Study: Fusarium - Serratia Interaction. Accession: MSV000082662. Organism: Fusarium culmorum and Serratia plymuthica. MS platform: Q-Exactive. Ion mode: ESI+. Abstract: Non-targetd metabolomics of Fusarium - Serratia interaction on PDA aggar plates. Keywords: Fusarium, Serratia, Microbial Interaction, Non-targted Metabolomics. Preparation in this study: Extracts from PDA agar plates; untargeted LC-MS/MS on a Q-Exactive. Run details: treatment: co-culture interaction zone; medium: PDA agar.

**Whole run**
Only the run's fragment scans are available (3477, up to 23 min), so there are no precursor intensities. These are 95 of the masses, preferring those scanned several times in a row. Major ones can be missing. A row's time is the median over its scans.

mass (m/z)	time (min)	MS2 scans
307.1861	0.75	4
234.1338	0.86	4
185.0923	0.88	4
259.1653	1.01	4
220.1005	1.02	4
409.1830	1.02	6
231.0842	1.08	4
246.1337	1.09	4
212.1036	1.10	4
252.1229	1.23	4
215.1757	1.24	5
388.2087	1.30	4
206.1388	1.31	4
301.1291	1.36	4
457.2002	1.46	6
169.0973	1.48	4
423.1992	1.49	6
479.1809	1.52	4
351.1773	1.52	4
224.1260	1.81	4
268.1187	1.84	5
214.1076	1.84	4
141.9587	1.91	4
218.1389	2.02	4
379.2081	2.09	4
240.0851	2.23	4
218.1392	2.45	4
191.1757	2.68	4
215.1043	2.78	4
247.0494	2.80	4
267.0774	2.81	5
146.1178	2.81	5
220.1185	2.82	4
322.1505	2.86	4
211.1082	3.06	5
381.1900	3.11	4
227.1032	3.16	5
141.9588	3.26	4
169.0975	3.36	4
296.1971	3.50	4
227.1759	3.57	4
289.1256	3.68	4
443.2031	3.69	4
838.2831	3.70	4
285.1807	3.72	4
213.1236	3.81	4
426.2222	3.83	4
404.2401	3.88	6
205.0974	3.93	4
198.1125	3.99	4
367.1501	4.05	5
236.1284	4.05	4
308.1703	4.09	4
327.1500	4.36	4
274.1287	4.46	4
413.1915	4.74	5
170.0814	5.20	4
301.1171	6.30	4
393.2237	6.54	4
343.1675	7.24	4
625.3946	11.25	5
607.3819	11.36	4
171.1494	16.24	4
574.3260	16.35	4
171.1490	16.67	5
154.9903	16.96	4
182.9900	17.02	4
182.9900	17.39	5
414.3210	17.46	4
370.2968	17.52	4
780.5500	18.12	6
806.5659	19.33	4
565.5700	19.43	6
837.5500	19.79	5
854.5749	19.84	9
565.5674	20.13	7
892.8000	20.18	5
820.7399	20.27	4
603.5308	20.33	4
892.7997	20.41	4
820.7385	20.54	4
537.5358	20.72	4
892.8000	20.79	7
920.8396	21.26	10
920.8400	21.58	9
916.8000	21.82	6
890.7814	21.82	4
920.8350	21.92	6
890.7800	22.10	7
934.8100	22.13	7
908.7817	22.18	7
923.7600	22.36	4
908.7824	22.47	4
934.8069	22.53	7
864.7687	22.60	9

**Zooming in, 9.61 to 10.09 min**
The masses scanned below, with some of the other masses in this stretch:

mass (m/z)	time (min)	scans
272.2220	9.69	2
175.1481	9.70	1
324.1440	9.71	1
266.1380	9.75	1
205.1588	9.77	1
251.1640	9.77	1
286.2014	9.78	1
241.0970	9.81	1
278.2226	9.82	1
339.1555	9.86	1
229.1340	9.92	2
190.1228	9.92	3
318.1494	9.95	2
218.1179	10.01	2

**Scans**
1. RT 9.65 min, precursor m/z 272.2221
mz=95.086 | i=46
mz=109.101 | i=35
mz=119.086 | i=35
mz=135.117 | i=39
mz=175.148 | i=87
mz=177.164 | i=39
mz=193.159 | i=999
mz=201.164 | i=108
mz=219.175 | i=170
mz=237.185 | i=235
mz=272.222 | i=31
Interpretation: Likely formula C15H26O3 ([M+NH4]+, ion C15H30NO3+).
Fragment ions: 95.086 = C7H11+ | 175.148 = C13H19+ | 193.159 = C13H21O+ | 201.164 = C15H21+ | 219.175 = C15H23O+ loss of 2 H2O + NH3 | 237.185 = C15H25O2+ loss of H2O + NH3 | 272.222 = precursor

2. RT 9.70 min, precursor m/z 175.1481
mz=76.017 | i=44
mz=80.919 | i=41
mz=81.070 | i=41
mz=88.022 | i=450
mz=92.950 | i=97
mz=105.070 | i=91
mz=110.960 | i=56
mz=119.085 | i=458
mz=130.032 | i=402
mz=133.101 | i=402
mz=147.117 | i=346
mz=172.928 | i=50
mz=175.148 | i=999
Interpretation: The ion is C13H19+. This ion alone may not settle the call.
Fragment ions: 81.070 = C6H9+ loss of C7H10 | 105.070 = C8H9+ loss of C5H10 | 119.085 = C9H11+ loss of C4H8 | 133.101 = C10H13+ loss of C3H6 | 147.117 = C11H15+ loss of C2H4 | 175.148 = precursor

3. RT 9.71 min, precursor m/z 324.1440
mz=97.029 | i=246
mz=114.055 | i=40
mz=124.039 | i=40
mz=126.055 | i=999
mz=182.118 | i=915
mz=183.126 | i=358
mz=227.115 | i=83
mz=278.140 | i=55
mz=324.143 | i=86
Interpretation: Likely formula C16H21NO6 ([M+H]+, ion C16H22NO6+).
Ranked candidates for C16H21NO6 [M+H]+: O=C(NC1C(O)OC(CO)C(O)C1O)C1CC1c1ccccc1: 12% | none of these: 88%
Fragment ions: 97.029 = C5H5O2+ | 114.055 = C5H8NO2+ | 124.039 = C6H6NO2+ | 126.055 = C6H8NO2+ | 182.118 = C10H16NO2+ | 278.140 = C15H20NO4+ loss of CH2O2 | 324.143 = precursor

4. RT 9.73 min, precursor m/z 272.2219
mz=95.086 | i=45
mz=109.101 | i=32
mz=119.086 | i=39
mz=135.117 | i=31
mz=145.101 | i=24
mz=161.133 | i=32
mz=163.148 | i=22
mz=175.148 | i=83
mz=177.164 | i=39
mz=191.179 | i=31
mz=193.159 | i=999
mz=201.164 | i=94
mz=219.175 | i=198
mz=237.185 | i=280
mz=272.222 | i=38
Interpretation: Likely formula C15H26O3 ([M+NH4]+, ion C15H30NO3+).
Fragment ions: 95.086 = C7H11+ | 175.148 = C13H19+ | 193.159 = C13H21O+ | 201.164 = C15H21+ | 219.175 = C15H23O+ loss of 2 H2O + NH3 | 237.185 = C15H25O2+ loss of H2O + NH3 | 272.222 = precursor

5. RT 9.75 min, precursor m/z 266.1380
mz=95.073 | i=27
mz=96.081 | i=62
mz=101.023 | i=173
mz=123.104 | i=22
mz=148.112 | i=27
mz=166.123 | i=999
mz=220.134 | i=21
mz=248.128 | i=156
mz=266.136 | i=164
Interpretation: The ion is C14H20NO4+.
Fragment ions: 96.081 = C6H10N+ | 101.023 = C4H5O3+ | 166.123 = C10H16NO+ | 248.128 = C14H18NO3+ loss of H2O

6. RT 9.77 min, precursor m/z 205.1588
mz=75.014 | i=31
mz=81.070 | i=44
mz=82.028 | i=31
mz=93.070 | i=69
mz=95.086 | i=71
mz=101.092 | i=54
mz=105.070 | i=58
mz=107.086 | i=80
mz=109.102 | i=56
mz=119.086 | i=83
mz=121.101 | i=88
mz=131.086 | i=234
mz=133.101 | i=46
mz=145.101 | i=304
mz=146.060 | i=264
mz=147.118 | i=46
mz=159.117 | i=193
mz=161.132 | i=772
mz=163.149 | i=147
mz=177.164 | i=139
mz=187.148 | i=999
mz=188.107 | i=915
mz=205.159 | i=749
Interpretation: The ion is C14H21O+.
Fragment ions: 81.070 = C6H9+ | 93.070 = C7H9+ | 95.086 = C7H11+ | 105.070 = C8H9+ | 107.086 = C8H11+ loss of C6H10O | 109.102 = C8H13+ loss of C6H8O | 119.086 = C9H11+ loss of C5H10O | 121.101 = C9H13+ loss of C5H8O | 131.086 = C10H11+ loss of C4H10O | 133.101 = C10H13+ loss of C4H8O | 145.101 = C11H13+ loss of C3H8O | 147.118 = C11H15+ loss of C3H6O | 159.117 = C12H15+ loss of C2H6O | 161.132 = C12H17+ loss of C2H4O | 163.149 = C12H19+ loss of C2H2O | 177.164 = C13H21+ loss of CO | 187.148 = C14H19+ loss of H2O | 205.159 = precursor

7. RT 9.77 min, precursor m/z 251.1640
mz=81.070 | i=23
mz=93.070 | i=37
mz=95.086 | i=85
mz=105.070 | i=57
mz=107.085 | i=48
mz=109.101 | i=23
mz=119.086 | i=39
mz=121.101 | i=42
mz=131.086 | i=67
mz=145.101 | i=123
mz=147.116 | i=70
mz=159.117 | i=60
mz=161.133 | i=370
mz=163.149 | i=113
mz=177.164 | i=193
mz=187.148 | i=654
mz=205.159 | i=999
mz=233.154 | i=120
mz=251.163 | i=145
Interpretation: The ion is C15H23O3+.
Fragment ions: 95.086 = C7H11+ | 105.070 = C8H9+ | 107.085 = C8H11+ | 121.101 = C9H13+ | 131.086 = C10H11+ | 145.101 = C11H13+ | 147.116 = C11H15+ | 159.117 = C12H15+ loss of C3H8O3 | 161.133 = C12H17+ loss of C3H6O3 | 163.149 = C12H19+ loss of C3H4O3 | 177.164 = C13H21+ loss of C2H2O3 | 187.148 = C14H19+ loss of CH2O2 + H2O | 205.159 = C14H21O+ loss of CH2O2 | 233.154 = C15H21O2+ loss of H2O | 251.163 = precursor

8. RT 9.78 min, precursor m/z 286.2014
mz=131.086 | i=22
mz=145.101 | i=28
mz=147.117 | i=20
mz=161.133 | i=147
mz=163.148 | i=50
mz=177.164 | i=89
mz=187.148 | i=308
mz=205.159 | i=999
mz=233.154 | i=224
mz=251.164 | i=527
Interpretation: The ion is C15H28NO4+.
Fragment ions: 161.133 = C12H17+ | 163.148 = C12H19+ | 177.164 = C13H21+ | 187.148 = C14H19+ | 205.159 = C14H21O+ | 233.154 = C15H21O2+ loss of 2 H2O + NH3 | 251.164 = C15H23O3+ loss of H2O + NH3

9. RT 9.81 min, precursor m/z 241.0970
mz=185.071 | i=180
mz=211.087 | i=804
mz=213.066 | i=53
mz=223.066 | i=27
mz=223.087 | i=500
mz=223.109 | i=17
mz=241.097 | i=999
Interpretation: Likely formula C14H12N2O2 ([M+H]+, ion C14H13N2O2+).
Ranked candidates for C14H12N2O2 [M+H]+: 3-hydroxy-1-(9H-pyrido[3,4-b]indol-1-yl)propan-1-one, O=C(CCO)c1nccc2c1[nH]c1ccccc12 (in silico): 21% | none of these: 79%
Fragment ions: 185.071 = C11H9N2O+ loss of C3H4O | 211.087 = C13H11N2O+ loss of CH2O | 213.066 = C12H9N2O2+ loss of C2H4 | 223.087 = C14H11N2O+ loss of H2O | 241.097 = precursor

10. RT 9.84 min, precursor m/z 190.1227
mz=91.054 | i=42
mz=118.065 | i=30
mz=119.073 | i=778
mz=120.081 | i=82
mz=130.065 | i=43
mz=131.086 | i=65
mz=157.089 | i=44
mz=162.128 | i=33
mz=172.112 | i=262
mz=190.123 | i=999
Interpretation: The ion is C12H16NO+.
Ranked candidates for C12H17NO2 [M+H-H2O]+: CC(=O)C(C)NCC(O)c1ccccc1 (in silico): 16% | none of these: 84%
Fragment ions: 91.054 = C7H7+ loss of C5H9NO | 119.073 = C8H9N+• | 120.081 = C8H10N+ loss of C4H6O | 130.065 = C9H8N+ loss of C3H8O | 131.086 = C10H11+ loss of C2H5NO | 162.128 = C11H16N+ loss of CO | 172.112 = C12H14N+ loss of H2O | 190.123 = precursor

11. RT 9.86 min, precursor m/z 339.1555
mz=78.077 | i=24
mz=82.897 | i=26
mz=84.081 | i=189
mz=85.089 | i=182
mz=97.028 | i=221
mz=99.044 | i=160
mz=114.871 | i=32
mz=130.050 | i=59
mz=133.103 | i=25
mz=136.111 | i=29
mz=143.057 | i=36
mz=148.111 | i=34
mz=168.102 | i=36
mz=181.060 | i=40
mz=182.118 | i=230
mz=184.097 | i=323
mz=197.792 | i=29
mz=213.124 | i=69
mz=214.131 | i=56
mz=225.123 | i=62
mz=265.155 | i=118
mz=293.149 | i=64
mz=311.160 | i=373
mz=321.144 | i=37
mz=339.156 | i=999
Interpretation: Tentative composition C16H23N2O6+.
Fragment ions: 84.081 = C5H10N+ | 97.028 = C5H5O2+ | 99.044 = C5H7O2+ | 130.050 = C5H8NO3+ | 136.111 = C9H14N+ | 168.102 = C9H14NO2+ | 181.060 = C8H9N2O3+ | 182.118 = C10H16NO2+ | 184.097 = C9H14NO3+ | 213.124 = C10H17N2O3+ | 225.123 = C11H17N2O3+ | 265.155 = C14H21N2O3+ loss of C2H2O3 | 293.149 = C15H21N2O4+ loss of CH2O2 | 311.160 = C15H23N2O5+ loss of CO | 321.144 = C16H21N2O5+ loss of H2O | 339.156 = precursor

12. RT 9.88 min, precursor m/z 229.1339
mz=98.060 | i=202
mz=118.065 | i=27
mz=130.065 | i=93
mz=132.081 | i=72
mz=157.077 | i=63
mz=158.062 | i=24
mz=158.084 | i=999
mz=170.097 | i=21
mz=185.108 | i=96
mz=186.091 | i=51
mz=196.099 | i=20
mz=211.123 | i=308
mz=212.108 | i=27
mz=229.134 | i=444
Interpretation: Likely formula C14H16N2O ([M+H]+, ion C14H17N2O+). Likely class: Indoles and derivatives.
Fragment ions: 98.060 = C5H8NO+ | 130.065 = C9H8N+ loss of C5H9NO | 132.081 = C9H10N+ loss of C5H7NO | 157.077 = C10H9N2+ loss of C4H8O | 158.084 = C10H10N2+• | 185.108 = C12H13N2+ loss of C2H4O | 186.091 = C12H12NO+ loss of C2H5N | 211.123 = C14H15N2+ loss of H2O | 229.134 = precursor

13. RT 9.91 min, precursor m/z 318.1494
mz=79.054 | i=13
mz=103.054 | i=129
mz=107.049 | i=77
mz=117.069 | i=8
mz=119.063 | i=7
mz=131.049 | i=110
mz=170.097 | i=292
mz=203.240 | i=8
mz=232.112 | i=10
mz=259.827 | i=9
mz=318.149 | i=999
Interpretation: Likely formula C21H20NO2 ([M]+, ion C21H20NO2+). Likely class: Phenylpropanoic acids.
Ranked candidates for C21H20NO2 [M]+: O=C(O)C(Cc1ccccc1)[n+]1ccc(Cc2ccccc2)cc1 (in silico): 15% | O=C(O)C(Cc1ccccc1)[n+]1cccc(Cc2ccccc2)c1 (in silico): 5% | none of these: 80%
Fragment ions: 79.054 = C6H7+ | 103.054 = C8H7+ | 107.049 = C7H7O+ | 131.049 = C9H7O+ | 170.097 = C12H12N+ | 318.149 = precursor

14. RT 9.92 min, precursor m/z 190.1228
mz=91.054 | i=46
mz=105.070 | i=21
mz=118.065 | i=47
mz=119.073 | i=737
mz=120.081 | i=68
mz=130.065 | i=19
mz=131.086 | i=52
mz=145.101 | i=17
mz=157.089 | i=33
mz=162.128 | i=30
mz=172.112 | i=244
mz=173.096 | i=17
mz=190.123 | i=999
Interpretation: The ion is C12H16NO+.
Ranked candidates for C12H17NO2 [M+H-H2O]+: CC(=O)C(C)NCC(O)c1ccccc1 (in silico): 16% | none of these: 84%
Fragment ions: 91.054 = C7H7+ loss of C5H9NO | 118.065 = C8H8N+ loss of C4H8O | 119.073 = C8H9N+• | 120.081 = C8H10N+ loss of C4H6O | 131.086 = C10H11+ loss of C2H5NO | 162.128 = C11H16N+ loss of CO | 172.112 = C12H14N+ loss of H2O | 190.123 = precursor

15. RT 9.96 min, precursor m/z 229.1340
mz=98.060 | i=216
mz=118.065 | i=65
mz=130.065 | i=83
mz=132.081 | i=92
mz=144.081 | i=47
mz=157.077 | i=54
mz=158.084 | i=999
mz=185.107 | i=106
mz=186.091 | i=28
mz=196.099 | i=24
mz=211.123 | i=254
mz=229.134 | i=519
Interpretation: Likely formula C14H16N2O ([M+H]+, ion C14H17N2O+).
Fragment ions: 98.060 = C5H8NO+ | 118.065 = C8H8N+ | 130.065 = C9H8N+ loss of C5H9NO | 132.081 = C9H10N+ loss of C5H7NO | 144.081 = C10H10N+ loss of C4H7NO | 157.077 = C10H9N2+ loss of C4H8O | 158.084 = C10H10N2+• | 185.107 = C12H13N2+ loss of C2H4O | 211.123 = C14H15N2+ loss of H2O | 229.134 = precursor

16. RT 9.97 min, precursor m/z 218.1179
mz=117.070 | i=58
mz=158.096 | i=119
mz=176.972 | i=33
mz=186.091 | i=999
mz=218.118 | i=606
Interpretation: Likely formula C13H15NO2 ([M+H]+, ion C13H16NO2+).
Fragment ions: 117.070 = C9H9+ | 158.096 = C11H12N+ loss of C2H4O2 | 186.091 = C12H12NO+ loss of CH4O | 218.118 = precursor

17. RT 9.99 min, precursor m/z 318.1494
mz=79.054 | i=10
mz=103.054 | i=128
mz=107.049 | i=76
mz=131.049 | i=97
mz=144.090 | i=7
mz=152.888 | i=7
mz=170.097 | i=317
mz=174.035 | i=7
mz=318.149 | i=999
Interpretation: The ion is C21H20NO2+. Likely class: Phenylpropanoic acids.
Fragment ions: 103.054 = C8H7+ | 107.049 = C7H7O+ | 131.049 = C9H7O+ | 170.097 = C12H12N+ | 318.149 = precursor

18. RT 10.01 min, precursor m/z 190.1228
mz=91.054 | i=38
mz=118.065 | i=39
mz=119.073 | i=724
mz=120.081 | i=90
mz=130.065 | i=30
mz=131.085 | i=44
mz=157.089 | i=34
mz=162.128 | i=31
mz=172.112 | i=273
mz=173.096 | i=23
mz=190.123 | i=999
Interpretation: The ion is C12H16NO+.
Ranked candidates for C12H17NO2 [M+H-H2O]+: CC(=O)C(C)NCC(O)c1ccccc1 (in silico): 16% | none of these: 84%
Fragment ions: 91.054 = C7H7+ loss of C5H9NO | 118.065 = C8H8N+ loss of C4H8O | 119.073 = C8H9N+• | 120.081 = C8H10N+ loss of C4H6O | 130.065 = C9H8N+ loss of C3H8O | 131.085 = C10H11+ loss of C2H5NO | 162.128 = C11H16N+ loss of CO | 172.112 = C12H14N+ loss of H2O | 190.123 = precursor

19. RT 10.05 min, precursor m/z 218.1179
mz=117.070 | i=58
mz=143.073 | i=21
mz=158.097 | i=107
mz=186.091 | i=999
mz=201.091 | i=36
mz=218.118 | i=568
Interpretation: Likely formula C13H15NO2 ([M+H]+, ion C13H16NO2+).
Fragment ions: 117.070 = C9H9+ | 158.097 = C11H12N+ loss of C2H4O2 | 186.091 = C12H12NO+ loss of CH4O | 218.118 = precursor

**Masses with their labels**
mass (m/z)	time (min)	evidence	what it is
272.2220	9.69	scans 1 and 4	probably C15H26O3 [M+NH4]+
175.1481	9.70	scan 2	probably C13H19+
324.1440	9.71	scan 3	probably C16H21NO6 [M+H]+
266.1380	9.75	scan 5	C14H20NO4+
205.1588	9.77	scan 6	C14H21O+
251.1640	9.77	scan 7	C15H23O3+
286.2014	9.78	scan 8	C15H28NO4+
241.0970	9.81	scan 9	probably C14H12N2O2 [M+H]+
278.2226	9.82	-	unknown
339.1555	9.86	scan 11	tentatively C16H23N2O6+
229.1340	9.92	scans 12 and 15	probably C14H16N2O [M+H]+
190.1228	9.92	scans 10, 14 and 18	C12H16NO+
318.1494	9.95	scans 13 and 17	probably C21H20NO2 [M]+
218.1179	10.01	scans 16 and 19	probably C13H15NO2 [M+H]+